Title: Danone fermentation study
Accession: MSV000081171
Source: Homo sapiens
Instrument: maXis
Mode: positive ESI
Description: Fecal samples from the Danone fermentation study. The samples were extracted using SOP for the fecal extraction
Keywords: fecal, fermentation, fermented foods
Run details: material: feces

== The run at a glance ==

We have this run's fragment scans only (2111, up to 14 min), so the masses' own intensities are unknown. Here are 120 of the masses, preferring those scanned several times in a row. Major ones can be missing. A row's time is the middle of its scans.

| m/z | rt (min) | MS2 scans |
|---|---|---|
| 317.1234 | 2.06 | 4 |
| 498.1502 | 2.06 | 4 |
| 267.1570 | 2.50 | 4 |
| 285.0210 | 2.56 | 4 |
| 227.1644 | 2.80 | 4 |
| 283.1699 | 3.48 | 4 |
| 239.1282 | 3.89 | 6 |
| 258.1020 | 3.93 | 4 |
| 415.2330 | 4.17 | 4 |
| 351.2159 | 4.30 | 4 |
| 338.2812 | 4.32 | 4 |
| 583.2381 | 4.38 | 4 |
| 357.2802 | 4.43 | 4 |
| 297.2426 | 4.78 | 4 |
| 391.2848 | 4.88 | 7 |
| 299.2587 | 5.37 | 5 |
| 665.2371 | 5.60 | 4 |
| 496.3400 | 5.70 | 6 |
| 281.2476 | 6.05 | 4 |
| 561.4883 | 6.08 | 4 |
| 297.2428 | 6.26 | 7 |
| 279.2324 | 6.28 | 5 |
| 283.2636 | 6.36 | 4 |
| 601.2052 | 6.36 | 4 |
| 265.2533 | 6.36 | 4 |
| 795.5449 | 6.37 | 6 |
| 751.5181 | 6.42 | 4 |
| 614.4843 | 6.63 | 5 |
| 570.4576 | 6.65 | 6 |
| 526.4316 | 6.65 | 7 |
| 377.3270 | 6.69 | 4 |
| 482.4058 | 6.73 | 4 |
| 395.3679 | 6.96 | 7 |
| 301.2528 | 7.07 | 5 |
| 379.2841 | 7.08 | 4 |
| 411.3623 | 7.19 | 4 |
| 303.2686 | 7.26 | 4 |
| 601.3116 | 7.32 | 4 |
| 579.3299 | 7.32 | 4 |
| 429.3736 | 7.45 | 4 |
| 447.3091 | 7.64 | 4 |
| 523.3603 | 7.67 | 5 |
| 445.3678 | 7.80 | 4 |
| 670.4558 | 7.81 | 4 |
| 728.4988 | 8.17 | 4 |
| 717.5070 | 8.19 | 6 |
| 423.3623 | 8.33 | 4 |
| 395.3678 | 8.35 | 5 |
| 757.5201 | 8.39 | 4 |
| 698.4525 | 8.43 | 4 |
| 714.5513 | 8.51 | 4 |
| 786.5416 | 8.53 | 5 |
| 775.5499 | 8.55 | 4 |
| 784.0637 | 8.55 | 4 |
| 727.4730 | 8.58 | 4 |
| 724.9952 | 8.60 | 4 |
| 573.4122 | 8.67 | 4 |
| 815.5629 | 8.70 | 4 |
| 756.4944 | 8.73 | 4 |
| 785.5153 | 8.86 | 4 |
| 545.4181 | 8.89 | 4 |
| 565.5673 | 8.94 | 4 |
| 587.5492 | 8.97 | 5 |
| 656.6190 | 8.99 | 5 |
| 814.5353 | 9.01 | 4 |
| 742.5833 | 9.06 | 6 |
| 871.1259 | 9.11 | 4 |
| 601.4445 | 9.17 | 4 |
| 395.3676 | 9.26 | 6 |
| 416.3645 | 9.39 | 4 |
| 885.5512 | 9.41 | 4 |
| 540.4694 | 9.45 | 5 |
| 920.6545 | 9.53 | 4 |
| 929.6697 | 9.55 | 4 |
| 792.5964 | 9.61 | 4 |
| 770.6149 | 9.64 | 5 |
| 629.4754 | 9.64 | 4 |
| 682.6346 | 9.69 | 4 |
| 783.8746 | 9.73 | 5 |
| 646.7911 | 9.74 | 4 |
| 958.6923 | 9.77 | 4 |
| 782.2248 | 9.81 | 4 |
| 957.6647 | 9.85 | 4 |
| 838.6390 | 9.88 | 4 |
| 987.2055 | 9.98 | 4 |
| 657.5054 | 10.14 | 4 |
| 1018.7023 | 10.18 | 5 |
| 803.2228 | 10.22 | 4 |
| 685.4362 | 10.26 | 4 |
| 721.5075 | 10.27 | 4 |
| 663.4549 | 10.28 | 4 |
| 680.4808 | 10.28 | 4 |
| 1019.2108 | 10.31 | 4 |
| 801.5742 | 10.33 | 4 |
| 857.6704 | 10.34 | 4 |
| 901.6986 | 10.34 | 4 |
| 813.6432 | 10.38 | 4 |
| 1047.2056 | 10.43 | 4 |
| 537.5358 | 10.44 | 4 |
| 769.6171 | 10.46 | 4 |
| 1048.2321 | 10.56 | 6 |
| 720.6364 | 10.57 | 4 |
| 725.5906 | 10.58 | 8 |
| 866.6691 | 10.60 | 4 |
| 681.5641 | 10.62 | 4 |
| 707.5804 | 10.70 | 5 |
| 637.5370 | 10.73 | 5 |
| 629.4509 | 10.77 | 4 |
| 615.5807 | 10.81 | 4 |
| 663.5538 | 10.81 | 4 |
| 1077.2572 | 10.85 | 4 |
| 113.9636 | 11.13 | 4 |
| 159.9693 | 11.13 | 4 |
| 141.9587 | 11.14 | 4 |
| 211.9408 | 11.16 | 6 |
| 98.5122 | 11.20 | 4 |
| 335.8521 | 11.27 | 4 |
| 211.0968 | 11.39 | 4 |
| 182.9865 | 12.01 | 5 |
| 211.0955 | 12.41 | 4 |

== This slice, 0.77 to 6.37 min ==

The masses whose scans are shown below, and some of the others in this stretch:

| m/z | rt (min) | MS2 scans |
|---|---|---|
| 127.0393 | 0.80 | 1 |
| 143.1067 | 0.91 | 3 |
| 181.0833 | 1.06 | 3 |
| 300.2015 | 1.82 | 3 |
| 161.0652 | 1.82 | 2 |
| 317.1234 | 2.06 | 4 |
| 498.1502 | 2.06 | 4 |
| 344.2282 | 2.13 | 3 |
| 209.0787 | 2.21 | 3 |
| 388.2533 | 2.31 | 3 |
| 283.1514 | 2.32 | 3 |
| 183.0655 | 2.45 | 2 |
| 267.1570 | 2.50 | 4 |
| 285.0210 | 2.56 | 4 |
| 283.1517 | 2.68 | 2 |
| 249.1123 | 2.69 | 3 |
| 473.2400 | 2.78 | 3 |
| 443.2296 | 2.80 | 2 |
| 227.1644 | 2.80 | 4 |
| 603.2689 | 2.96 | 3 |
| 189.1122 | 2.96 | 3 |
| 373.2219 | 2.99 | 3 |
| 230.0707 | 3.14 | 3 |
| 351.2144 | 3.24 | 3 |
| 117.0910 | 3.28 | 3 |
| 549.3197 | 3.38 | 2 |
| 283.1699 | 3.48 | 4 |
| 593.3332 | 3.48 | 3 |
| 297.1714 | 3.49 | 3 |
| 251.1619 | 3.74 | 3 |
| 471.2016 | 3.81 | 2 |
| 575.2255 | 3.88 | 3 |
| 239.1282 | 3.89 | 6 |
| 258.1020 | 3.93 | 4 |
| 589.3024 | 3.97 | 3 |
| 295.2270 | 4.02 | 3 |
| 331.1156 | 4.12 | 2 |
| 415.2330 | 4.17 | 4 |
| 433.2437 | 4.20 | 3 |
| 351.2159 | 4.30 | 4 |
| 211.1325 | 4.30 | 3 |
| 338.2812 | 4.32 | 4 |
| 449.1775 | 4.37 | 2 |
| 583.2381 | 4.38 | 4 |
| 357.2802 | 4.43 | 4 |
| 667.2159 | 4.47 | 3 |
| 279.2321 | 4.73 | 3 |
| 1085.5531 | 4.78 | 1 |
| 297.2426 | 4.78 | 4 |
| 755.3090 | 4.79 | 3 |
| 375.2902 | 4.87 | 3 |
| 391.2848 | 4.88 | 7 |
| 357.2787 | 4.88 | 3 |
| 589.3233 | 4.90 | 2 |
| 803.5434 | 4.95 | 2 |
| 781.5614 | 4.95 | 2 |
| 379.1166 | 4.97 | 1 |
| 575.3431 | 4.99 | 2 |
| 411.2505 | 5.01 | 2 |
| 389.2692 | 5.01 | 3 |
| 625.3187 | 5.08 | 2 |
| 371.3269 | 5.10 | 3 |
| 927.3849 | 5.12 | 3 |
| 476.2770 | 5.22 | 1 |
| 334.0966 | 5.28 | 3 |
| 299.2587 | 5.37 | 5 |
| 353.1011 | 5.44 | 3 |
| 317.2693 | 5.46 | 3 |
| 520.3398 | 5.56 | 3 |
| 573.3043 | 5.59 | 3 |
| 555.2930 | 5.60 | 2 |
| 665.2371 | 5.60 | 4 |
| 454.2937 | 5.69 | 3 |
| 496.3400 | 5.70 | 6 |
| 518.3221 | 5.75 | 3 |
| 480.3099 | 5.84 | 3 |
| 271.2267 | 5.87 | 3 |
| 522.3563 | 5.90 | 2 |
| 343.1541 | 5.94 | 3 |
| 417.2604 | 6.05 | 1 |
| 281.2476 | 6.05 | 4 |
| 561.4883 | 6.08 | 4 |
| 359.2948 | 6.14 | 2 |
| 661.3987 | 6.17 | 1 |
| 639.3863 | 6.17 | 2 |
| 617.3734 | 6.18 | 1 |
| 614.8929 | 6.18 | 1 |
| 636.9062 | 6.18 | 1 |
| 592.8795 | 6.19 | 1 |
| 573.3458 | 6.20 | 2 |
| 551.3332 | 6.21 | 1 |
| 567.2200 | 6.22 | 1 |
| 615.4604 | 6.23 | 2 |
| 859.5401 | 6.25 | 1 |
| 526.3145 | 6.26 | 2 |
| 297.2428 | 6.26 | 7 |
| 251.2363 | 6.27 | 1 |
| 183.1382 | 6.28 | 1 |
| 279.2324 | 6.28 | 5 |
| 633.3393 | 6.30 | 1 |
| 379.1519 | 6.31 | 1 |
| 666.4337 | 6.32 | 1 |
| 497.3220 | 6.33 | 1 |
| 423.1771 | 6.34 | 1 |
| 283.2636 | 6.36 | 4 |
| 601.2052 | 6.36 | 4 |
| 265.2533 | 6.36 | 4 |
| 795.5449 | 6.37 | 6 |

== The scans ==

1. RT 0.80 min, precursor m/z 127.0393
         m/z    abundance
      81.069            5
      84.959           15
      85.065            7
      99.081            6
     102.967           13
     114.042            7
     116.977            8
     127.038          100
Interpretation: Tentative composition C6H7O3+. May be an in-source fragment.

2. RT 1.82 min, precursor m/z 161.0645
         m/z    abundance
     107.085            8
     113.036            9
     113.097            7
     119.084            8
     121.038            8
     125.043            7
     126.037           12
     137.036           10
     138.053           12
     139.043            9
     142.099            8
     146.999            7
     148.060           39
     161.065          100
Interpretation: Losses from the precursor: 2 H2O to 125.043.

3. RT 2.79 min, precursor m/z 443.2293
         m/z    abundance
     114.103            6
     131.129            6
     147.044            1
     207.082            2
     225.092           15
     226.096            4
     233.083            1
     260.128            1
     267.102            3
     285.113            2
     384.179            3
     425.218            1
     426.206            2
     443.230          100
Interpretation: Likely formula C23H30N4O5 ([M+H]+, ion C23H31N4O5+).
Assigned peaks: 114.103 = C5H12N3+; 131.129 = C5H15N4+; 147.044 = C9H7O2+; 225.092 = C15H13O2+; 233.083 = C14H9N4+; 260.128 = C15H18NO3+; 267.102 = C17H15O3+; 285.113 = C17H17O4+; 384.179 = C20H24N4O4+•; 425.218 = C23H29N4O4+ (H2O lost); 443.230 = C23H31N4O5+ (precursor)

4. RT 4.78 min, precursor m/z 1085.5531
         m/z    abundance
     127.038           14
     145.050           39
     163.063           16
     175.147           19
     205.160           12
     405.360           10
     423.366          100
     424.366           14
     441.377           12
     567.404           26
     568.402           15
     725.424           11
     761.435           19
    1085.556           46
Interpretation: Likely formula C54H84O22 ([M+H]+, ion C54H85O22+).

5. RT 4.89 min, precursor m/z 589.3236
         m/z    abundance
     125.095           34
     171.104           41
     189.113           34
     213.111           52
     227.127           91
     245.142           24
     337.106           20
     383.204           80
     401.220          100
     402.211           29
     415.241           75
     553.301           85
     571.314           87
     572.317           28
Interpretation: Composition C29H49O12+; not identified further. A better scan would help confirm this.

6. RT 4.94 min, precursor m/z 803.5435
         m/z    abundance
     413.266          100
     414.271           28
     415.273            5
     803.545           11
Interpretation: Composition C48H76NaO8+; not identified further. A better scan would help confirm this.
Assigned peaks: 413.266 = C24H38NaO4+; 803.545 = C48H76NaO8+ (precursor)

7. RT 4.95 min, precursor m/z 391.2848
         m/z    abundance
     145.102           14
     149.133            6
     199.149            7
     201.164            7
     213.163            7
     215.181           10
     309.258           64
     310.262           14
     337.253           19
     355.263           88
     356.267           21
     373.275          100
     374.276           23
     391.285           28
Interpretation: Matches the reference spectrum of 12-Ketolithocholic acid. Formula C24H38O4, ion [M+H]+, structure CC(CCC(=O)O)C1CCC2C3CCC4CC(O)CCC4(C)C3CC(=O)C12C.
Assigned peaks: 145.102 = C11H13+; 149.133 = C11H17+; 199.149 = C15H19+; 201.164 = C15H21+; 213.163 = C16H21+; 309.258 = C23H33+; 337.253 = C24H33O+ (3 H2O lost); 355.263 = C24H35O2+ (2 H2O lost); 373.275 = C24H37O3+ (H2O lost); 391.285 = C24H39O4+ (precursor)

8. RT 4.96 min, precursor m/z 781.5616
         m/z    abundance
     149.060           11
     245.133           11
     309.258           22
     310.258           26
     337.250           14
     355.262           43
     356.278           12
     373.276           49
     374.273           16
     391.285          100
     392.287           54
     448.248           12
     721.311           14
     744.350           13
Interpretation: Comes out with scan 7, and the two masses fit one molecule, C24H38O4, as [M+H]+ there and [2M+H]+ here. That would make the ion C48H77O8+.

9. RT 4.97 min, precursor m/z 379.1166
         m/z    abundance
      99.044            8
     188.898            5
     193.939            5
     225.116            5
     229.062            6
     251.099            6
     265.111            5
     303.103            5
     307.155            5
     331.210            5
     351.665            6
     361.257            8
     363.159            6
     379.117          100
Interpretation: Tentative composition C20H20NaO6+. A better scan would help confirm this.

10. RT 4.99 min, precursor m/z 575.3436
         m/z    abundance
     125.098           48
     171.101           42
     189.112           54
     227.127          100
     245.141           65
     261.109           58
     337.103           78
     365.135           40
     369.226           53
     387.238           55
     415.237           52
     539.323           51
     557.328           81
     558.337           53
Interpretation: Tentative composition C29H51O11+. A better scan would help confirm this.

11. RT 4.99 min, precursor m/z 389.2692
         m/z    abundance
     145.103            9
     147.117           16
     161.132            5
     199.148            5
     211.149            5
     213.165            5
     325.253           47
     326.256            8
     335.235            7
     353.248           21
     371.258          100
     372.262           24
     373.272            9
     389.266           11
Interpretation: Tentatively 3,12-Diketocholanic acid, CC(CCC(=O)O)C1CCC2C3CCC4CC(=O)CCC4(C)C3CC(=O)C12C or a related isomer (C24H36O4, [M+H]+). Class: Steroids and steroid derivatives.
Candidates for C24H36O4 [M+H]+, with the chance of each: 3,12-Diketocholanic acid, CC(CCC(=O)O)C1CCC2C3CCC4CC(=O)CCC4(C)C3CC(=O)C12C: 0.32; 7,12-Dioxo-5beta-cholan-24-oic acid, CC(CCC(=O)O)C1CCC2C3C(=O)CC4CCCCC4(C)C3CC(=O)C12C: 0.05; none of these: 0.63
Assigned peaks: 147.117 = C11H15+; 161.132 = C12H17+; 199.148 = C15H19+; 211.149 = C16H19+; 325.253 = C23H33O+ (CH2O2 + H2O lost); 353.248 = C24H33O2+ (2 H2O lost); 371.258 = C24H35O3+ (H2O lost); 389.266 = C24H37O4+ (precursor)

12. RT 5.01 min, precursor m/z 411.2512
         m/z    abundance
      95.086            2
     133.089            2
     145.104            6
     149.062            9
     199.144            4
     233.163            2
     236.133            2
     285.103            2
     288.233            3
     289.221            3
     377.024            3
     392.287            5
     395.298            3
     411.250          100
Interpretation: Appears at about the same time as scan 11, and together they fit one molecule, C24H36O4, as [M+H]+ there and [M+Na]+ here. The ion is then C24H36NaO4+.

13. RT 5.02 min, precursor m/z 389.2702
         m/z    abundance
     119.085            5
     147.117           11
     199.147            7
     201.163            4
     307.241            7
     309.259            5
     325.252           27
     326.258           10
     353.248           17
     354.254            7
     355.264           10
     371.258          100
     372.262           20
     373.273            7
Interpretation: Tentatively 3,12-Diketocholanic acid, CC(CCC(=O)O)C1CCC2C3CCC4CC(=O)CCC4(C)C3CC(=O)C12C or a related isomer (C24H36O4, [M+H]+). Class: Steroids and steroid derivatives.
Candidates for C24H36O4 [M+H]+, with the chance of each: 3,12-Diketocholanic acid, CC(CCC(=O)O)C1CCC2C3CCC4CC(=O)CCC4(C)C3CC(=O)C12C: 0.32; 7,12-Dioxo-5beta-cholan-24-oic acid, CC(CCC(=O)O)C1CCC2C3C(=O)CC4CCCCC4(C)C3CC(=O)C12C: 0.05; none of these: 0.63
Assigned peaks: 119.085 = C9H11+; 147.117 = C11H15+; 201.163 = C15H21+; 307.241 = C23H31+; 325.252 = C23H33O+ (CH2O2 + H2O lost); 353.248 = C24H33O2+ (2 H2O lost); 371.258 = C24H35O3+ (H2O lost)

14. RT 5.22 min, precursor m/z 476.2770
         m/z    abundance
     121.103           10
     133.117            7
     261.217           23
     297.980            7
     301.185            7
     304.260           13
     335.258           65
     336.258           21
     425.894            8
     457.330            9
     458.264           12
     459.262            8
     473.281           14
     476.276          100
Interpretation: Fragments are those of a lysophosphatidylethanolamine. Mass fits LPE 18:3, C23H42NO7P, as [M+H]+.
Assigned peaks: 335.258 = C21H35O3+; 476.276 = C23H43NO7P+ (precursor)

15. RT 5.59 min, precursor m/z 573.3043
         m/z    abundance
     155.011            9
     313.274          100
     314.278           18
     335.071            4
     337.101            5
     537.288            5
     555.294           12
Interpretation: Likely the lipid LPI 16:0 (C25H49O12P, [M+H]+).
Assigned peaks: 155.011 = C3H8O5P+; 313.274 = C19H37O3+; 555.294 = C25H48O11P+ (H2O lost)

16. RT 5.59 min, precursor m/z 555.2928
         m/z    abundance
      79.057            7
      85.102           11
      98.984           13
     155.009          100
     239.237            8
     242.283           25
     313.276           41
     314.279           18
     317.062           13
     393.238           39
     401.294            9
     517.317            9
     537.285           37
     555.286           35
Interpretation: Comes out with scan 15, and the two masses fit one molecule, C25H49O12P, as [M+H]+ there and [M+H-H2O]+ here. So this ion is probably C25H48O11P+.

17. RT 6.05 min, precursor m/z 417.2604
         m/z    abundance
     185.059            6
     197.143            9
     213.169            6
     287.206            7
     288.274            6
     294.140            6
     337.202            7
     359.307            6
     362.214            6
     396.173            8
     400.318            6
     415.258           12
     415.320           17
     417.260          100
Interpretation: Tentative composition C23H38NaO5+. A better scan would help confirm this.

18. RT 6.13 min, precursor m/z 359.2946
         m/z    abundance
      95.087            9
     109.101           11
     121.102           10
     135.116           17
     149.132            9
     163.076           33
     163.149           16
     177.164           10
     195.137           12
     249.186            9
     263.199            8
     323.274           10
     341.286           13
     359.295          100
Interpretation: Composition C24H39O2+; not identified further. Class: Steroids and steroid derivatives.
Assigned peaks: 109.101 = C8H13+; 121.102 = C9H13+; 135.116 = C10H15+; 149.132 = C11H17+; 163.076 = C10H11O2+; 163.149 = C12H19+; 177.164 = C13H21+; 195.137 = C12H19O2+; 249.186 = C16H25O2+; 323.274 = C24H35+ (2 H2O lost); 359.295 = C24H39O2+ (precursor)

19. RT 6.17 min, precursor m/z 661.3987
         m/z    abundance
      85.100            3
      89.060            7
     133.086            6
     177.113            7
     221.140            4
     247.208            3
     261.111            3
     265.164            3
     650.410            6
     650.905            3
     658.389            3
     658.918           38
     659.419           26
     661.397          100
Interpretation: Tentative composition C30H61O15+.

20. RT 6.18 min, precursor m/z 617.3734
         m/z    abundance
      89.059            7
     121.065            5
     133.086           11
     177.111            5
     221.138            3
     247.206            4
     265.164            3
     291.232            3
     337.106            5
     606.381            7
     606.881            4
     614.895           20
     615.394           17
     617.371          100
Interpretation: Small ions: 133.086 C6H13O3+, 121.065 C8H9O+, 89.059 C4H9O2+. Commonly read as 133.086 (polyethylene glycol unit), 89.059 (polyethylene glycol unit), though other structures fit.

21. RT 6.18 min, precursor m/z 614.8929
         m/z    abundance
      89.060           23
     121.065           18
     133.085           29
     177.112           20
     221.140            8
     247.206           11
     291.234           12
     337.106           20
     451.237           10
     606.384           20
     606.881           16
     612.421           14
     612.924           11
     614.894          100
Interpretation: Small ions: 121.065 C8H9O+, 89.060 C4H9O2+. Commonly read as 89.060 (polyethylene glycol unit), though other structures fit.

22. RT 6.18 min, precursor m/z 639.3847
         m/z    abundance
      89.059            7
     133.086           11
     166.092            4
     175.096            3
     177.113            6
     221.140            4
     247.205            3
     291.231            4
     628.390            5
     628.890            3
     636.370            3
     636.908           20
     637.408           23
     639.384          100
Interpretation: Small ions: 133.086 C6H13O3+, 89.059 C4H9O2+. Commonly read as 133.086 (polyethylene glycol unit), 89.059 (polyethylene glycol unit), though other structures fit.

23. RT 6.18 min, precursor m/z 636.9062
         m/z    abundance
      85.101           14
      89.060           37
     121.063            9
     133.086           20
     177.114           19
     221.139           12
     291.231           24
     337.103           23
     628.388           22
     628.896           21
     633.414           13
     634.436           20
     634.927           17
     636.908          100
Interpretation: Small ions: 133.086 C6H13O3+, 89.060 C4H9O2+, 85.101 C6H13+. Commonly read as 133.086 (polyethylene glycol unit), 89.060 (polyethylene glycol unit), though other structures fit.

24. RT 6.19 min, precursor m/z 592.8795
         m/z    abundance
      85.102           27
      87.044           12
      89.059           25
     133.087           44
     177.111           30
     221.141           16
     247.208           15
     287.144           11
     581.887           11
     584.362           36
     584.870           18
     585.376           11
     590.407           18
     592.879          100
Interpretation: Small ions: 89.059 C4H9O2+, 87.044 C4H7O2+. Commonly read as 89.059 (polyethylene glycol unit), though other structures fit.

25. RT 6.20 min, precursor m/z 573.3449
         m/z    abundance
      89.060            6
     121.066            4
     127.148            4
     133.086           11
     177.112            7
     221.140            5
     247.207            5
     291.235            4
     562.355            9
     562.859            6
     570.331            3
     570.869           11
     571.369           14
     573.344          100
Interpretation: Small ions: 133.086 C6H13O3+, 127.148 C9H19+, 89.060 C4H9O2+. Commonly read as 133.086 (polyethylene glycol unit), 89.060 (polyethylene glycol unit), though other structures fit.

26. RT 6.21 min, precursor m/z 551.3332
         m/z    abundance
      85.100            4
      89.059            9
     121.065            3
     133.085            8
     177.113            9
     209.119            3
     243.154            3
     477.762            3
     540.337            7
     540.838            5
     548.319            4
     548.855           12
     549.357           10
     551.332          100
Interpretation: Small ions: 121.065 C8H9O+.

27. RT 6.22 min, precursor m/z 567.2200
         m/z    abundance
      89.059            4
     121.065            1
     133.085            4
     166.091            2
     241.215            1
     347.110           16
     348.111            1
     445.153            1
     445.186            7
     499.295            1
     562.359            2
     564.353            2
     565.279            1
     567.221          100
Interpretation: Tentative composition C29H36NaO10+.
Assigned peaks: 89.059 = C4H9O2+; 121.065 = C8H9O+; 133.085 = C6H13O3+; 347.110 = C16H20NaO7+; 445.186 = C24H29O8+; 567.221 = C29H36NaO10+ (precursor)

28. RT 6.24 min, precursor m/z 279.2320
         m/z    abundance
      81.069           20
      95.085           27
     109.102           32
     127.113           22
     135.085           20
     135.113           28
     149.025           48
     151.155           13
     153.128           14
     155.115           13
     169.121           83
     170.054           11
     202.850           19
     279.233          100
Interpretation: Tentative composition C18H31O2+.

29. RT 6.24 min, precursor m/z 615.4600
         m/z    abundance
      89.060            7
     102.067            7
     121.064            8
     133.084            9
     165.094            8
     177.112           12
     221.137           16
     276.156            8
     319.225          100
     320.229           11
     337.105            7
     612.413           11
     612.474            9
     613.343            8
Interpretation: Tentative composition C36H64NaO6+.
Assigned peaks: 121.064 = C8H9O+; 319.225 = C18H32NaO3+

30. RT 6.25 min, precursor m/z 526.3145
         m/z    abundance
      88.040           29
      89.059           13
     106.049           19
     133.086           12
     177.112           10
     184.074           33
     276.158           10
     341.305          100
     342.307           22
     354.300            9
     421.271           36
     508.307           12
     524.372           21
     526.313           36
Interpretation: Likely the lipid LPS 18:0 (C24H48NO9P, [M+H]+).
Assigned peaks: 88.040 = C3H6NO2+; 89.059 = C4H9O2+; 133.086 = C6H13O3+; 177.112 = C8H17O4+; 184.074 = C5H15NO4P+; 276.158 = C16H22NO3+; 341.305 = C21H41O3+; 354.300 = C21H40NO3+; 421.271 = C21H42O6P+; 526.313 = C24H49NO9P+ (precursor)

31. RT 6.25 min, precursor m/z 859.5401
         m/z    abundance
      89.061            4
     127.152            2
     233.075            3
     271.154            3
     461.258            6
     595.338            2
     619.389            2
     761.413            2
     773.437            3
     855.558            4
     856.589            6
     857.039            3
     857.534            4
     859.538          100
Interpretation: Tentative composition C43H80NaO15+. A better scan would help confirm this.

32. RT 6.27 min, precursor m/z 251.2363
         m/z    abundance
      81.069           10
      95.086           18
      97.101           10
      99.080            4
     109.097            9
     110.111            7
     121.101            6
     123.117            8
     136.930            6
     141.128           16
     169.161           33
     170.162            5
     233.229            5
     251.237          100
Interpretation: Composition C17H31O+; not identified further. A better scan would help confirm this.

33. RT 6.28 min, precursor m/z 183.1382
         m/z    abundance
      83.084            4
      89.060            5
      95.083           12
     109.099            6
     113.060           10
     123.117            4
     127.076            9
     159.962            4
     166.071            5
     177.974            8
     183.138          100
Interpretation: Likely formula C11H18O2 ([M+H]+, ion C11H19O2+).

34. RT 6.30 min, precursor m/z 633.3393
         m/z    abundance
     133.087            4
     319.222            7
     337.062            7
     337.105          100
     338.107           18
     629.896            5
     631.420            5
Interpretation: Tentative composition C36H50NaO8+.
Assigned peaks: 337.105 = C18H18NaO5+

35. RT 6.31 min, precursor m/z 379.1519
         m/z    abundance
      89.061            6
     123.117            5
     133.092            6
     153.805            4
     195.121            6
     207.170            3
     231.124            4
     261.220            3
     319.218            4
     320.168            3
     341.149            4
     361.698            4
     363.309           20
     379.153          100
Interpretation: Small ions: 123.117 C9H15+.

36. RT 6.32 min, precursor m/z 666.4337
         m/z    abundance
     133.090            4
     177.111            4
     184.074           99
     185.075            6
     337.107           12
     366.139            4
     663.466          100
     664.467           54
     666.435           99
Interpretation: Composition C33H65NO10P+; not identified further. A better scan would help confirm this.

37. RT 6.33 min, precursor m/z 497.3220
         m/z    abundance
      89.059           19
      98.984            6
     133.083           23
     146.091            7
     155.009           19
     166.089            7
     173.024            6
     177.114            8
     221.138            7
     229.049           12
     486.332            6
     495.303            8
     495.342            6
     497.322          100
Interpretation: Not annotated.

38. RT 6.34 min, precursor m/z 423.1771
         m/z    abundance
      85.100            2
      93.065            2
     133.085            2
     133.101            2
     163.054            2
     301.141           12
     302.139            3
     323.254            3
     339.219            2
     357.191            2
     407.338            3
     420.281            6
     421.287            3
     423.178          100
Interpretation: Tentative composition C23H28NaO6+. A better scan would help confirm this.

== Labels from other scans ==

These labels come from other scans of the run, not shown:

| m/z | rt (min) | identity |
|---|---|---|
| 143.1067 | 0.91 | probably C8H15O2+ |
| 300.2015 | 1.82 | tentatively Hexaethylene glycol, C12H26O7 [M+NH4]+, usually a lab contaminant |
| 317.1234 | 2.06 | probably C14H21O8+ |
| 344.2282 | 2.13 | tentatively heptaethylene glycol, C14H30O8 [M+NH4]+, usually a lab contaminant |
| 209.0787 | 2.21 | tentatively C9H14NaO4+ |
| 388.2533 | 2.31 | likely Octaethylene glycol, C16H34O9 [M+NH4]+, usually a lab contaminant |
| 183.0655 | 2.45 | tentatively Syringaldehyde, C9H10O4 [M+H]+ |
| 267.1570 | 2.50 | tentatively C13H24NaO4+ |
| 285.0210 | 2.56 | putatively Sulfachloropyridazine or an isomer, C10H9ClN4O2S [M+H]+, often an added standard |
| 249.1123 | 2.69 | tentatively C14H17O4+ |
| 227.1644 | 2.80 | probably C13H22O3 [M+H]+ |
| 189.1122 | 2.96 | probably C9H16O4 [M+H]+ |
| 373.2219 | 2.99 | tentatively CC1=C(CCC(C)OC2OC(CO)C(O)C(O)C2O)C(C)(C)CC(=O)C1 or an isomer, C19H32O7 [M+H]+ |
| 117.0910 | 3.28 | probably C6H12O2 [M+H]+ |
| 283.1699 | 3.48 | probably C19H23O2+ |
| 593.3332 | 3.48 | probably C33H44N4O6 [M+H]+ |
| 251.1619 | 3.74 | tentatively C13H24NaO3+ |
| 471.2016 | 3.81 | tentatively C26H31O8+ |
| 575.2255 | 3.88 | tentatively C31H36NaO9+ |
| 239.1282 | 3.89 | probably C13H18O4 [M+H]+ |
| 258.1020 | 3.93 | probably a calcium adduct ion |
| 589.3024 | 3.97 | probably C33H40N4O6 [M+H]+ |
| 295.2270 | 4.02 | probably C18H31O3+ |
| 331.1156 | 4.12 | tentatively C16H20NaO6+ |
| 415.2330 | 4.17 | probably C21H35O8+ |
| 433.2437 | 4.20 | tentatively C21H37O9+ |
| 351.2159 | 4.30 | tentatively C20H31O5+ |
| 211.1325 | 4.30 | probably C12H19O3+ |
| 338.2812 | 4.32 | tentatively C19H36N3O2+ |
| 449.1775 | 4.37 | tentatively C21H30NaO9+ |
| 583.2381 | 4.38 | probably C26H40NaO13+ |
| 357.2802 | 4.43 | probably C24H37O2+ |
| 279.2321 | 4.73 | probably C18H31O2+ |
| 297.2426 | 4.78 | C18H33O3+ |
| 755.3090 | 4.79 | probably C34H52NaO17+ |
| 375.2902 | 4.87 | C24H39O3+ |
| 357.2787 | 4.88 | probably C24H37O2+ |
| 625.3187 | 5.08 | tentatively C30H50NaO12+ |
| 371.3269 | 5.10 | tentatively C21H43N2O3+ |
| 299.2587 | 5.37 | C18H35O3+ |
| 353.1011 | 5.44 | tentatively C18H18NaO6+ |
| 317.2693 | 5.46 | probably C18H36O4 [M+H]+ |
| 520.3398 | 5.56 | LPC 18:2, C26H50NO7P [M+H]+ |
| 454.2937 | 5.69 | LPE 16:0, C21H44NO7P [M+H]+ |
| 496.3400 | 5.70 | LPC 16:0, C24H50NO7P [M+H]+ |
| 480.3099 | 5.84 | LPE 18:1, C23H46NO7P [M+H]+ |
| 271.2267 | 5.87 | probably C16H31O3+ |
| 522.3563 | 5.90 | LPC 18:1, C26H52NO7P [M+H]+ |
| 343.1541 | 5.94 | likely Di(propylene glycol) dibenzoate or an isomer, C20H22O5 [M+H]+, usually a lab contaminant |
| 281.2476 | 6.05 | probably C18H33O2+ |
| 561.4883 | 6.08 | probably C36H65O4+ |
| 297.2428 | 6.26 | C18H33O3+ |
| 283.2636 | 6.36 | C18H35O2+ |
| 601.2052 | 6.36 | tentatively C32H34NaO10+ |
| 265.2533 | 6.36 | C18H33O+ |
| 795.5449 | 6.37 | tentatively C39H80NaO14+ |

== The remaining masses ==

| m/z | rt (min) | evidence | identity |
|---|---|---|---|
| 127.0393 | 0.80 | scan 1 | tentatively C6H7O3+ |
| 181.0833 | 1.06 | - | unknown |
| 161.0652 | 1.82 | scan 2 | unknown |
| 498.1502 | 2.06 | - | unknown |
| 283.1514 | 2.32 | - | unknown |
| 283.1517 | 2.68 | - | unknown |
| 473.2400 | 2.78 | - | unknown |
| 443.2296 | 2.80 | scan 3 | probably C23H30N4O5 [M+H]+ |
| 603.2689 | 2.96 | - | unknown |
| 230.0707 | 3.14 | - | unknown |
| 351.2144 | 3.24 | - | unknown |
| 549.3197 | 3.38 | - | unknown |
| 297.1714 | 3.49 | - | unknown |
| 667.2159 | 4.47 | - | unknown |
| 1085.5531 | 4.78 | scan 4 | probably C54H84O22 [M+H]+ |
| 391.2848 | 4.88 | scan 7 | putatively 12-Ketolithocholic acid, C24H38O4 [M+H]+ |
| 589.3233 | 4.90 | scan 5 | probably C29H49O12+ |
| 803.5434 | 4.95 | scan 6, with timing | probably [2M+Na]+ of the molecule that gives 391.2848 (putatively 12-Ketolithocholic acid) |
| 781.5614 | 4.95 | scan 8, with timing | probably [2M+H]+ of the molecule that gives 391.2848 (putatively 12-Ketolithocholic acid) |
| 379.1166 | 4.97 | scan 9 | tentatively C20H20NaO6+ |
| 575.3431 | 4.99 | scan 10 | tentatively C29H51O11+ |
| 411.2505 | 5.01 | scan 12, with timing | probably [M+Na]+ of the molecule that gives 389.2692 (tentatively 3,12-Diketocholanic acid or an isomer) |
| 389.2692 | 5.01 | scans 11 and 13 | tentatively 3,12-Diketocholanic acid or an isomer, C24H36O4 [M+H]+ |
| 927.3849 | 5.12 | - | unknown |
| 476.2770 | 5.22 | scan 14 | LPE 18:3, C23H42NO7P [M+H]+ |
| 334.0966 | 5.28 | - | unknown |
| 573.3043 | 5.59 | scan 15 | likely LPI 16:0, C25H49O12P [M+H]+ |
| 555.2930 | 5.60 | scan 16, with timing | probably [M+H-H2O]+ of the molecule that gives 573.3043 (likely LPI 16:0) |
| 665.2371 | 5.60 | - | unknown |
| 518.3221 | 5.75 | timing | probably [M+Na]+ of the molecule that gives 496.3400 (LPC 16:0) |
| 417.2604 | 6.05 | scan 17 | tentatively C23H38NaO5+ |
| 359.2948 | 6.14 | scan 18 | C24H39O2+ |
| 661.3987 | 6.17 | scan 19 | tentatively C30H61O15+, in a PEG-type series, so probably a contaminant |
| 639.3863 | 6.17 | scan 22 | unknown |
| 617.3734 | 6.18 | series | likely an ethoxylated polymer, one of a series with steps of C2H4O |
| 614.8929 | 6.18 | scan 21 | unknown |
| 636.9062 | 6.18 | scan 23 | unknown |
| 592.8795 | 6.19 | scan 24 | unknown |
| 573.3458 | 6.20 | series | likely an ethoxylated polymer, one of a series with steps of C2H4O |
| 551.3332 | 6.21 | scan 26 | unknown |
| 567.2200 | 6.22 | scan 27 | tentatively C29H36NaO10+ |
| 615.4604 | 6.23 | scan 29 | tentatively C36H64NaO6+ |
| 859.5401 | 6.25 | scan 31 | tentatively C43H80NaO15+ |
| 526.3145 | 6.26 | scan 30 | likely LPS 18:0, C24H48NO9P [M+H]+ |
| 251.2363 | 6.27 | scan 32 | probably C17H31O+ |
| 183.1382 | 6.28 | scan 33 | probably C11H18O2 [M+H]+ |
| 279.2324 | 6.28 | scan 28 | tentatively C18H31O2+ |
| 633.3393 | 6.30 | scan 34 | tentatively C36H50NaO8+ |
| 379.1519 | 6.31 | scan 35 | unknown |
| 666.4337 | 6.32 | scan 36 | probably C33H65NO10P+ |
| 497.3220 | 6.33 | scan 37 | unknown |
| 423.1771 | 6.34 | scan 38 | tentatively C23H28NaO6+ |

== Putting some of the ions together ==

- At 4.88 min, 3 masses probably come from one molecule, putatively 12-Ketolithocholic acid (C24H38O4): 391.2848 [M+H]+, 781.5614 [2M+H]+ and 803.5434 [2M+Na]+.
- At 5.01 min, 2 masses probably come from one molecule, tentatively 3,12-Diketocholanic acid or an isomer (C24H36O4): 389.2692 [M+H]+ and 411.2505 [M+Na]+.
- At 5.59 min, 2 masses probably come from one molecule, likely LPI 16:0 (C25H49O12P): 573.3043 [M+H]+ and 555.2930 [M+H-H2O]+.
- At 5.70 min, 2 masses probably come from one molecule, LPC 16:0 (C24H50NO7P): 496.3400 [M+H]+ and 518.3221 [M+Na]+.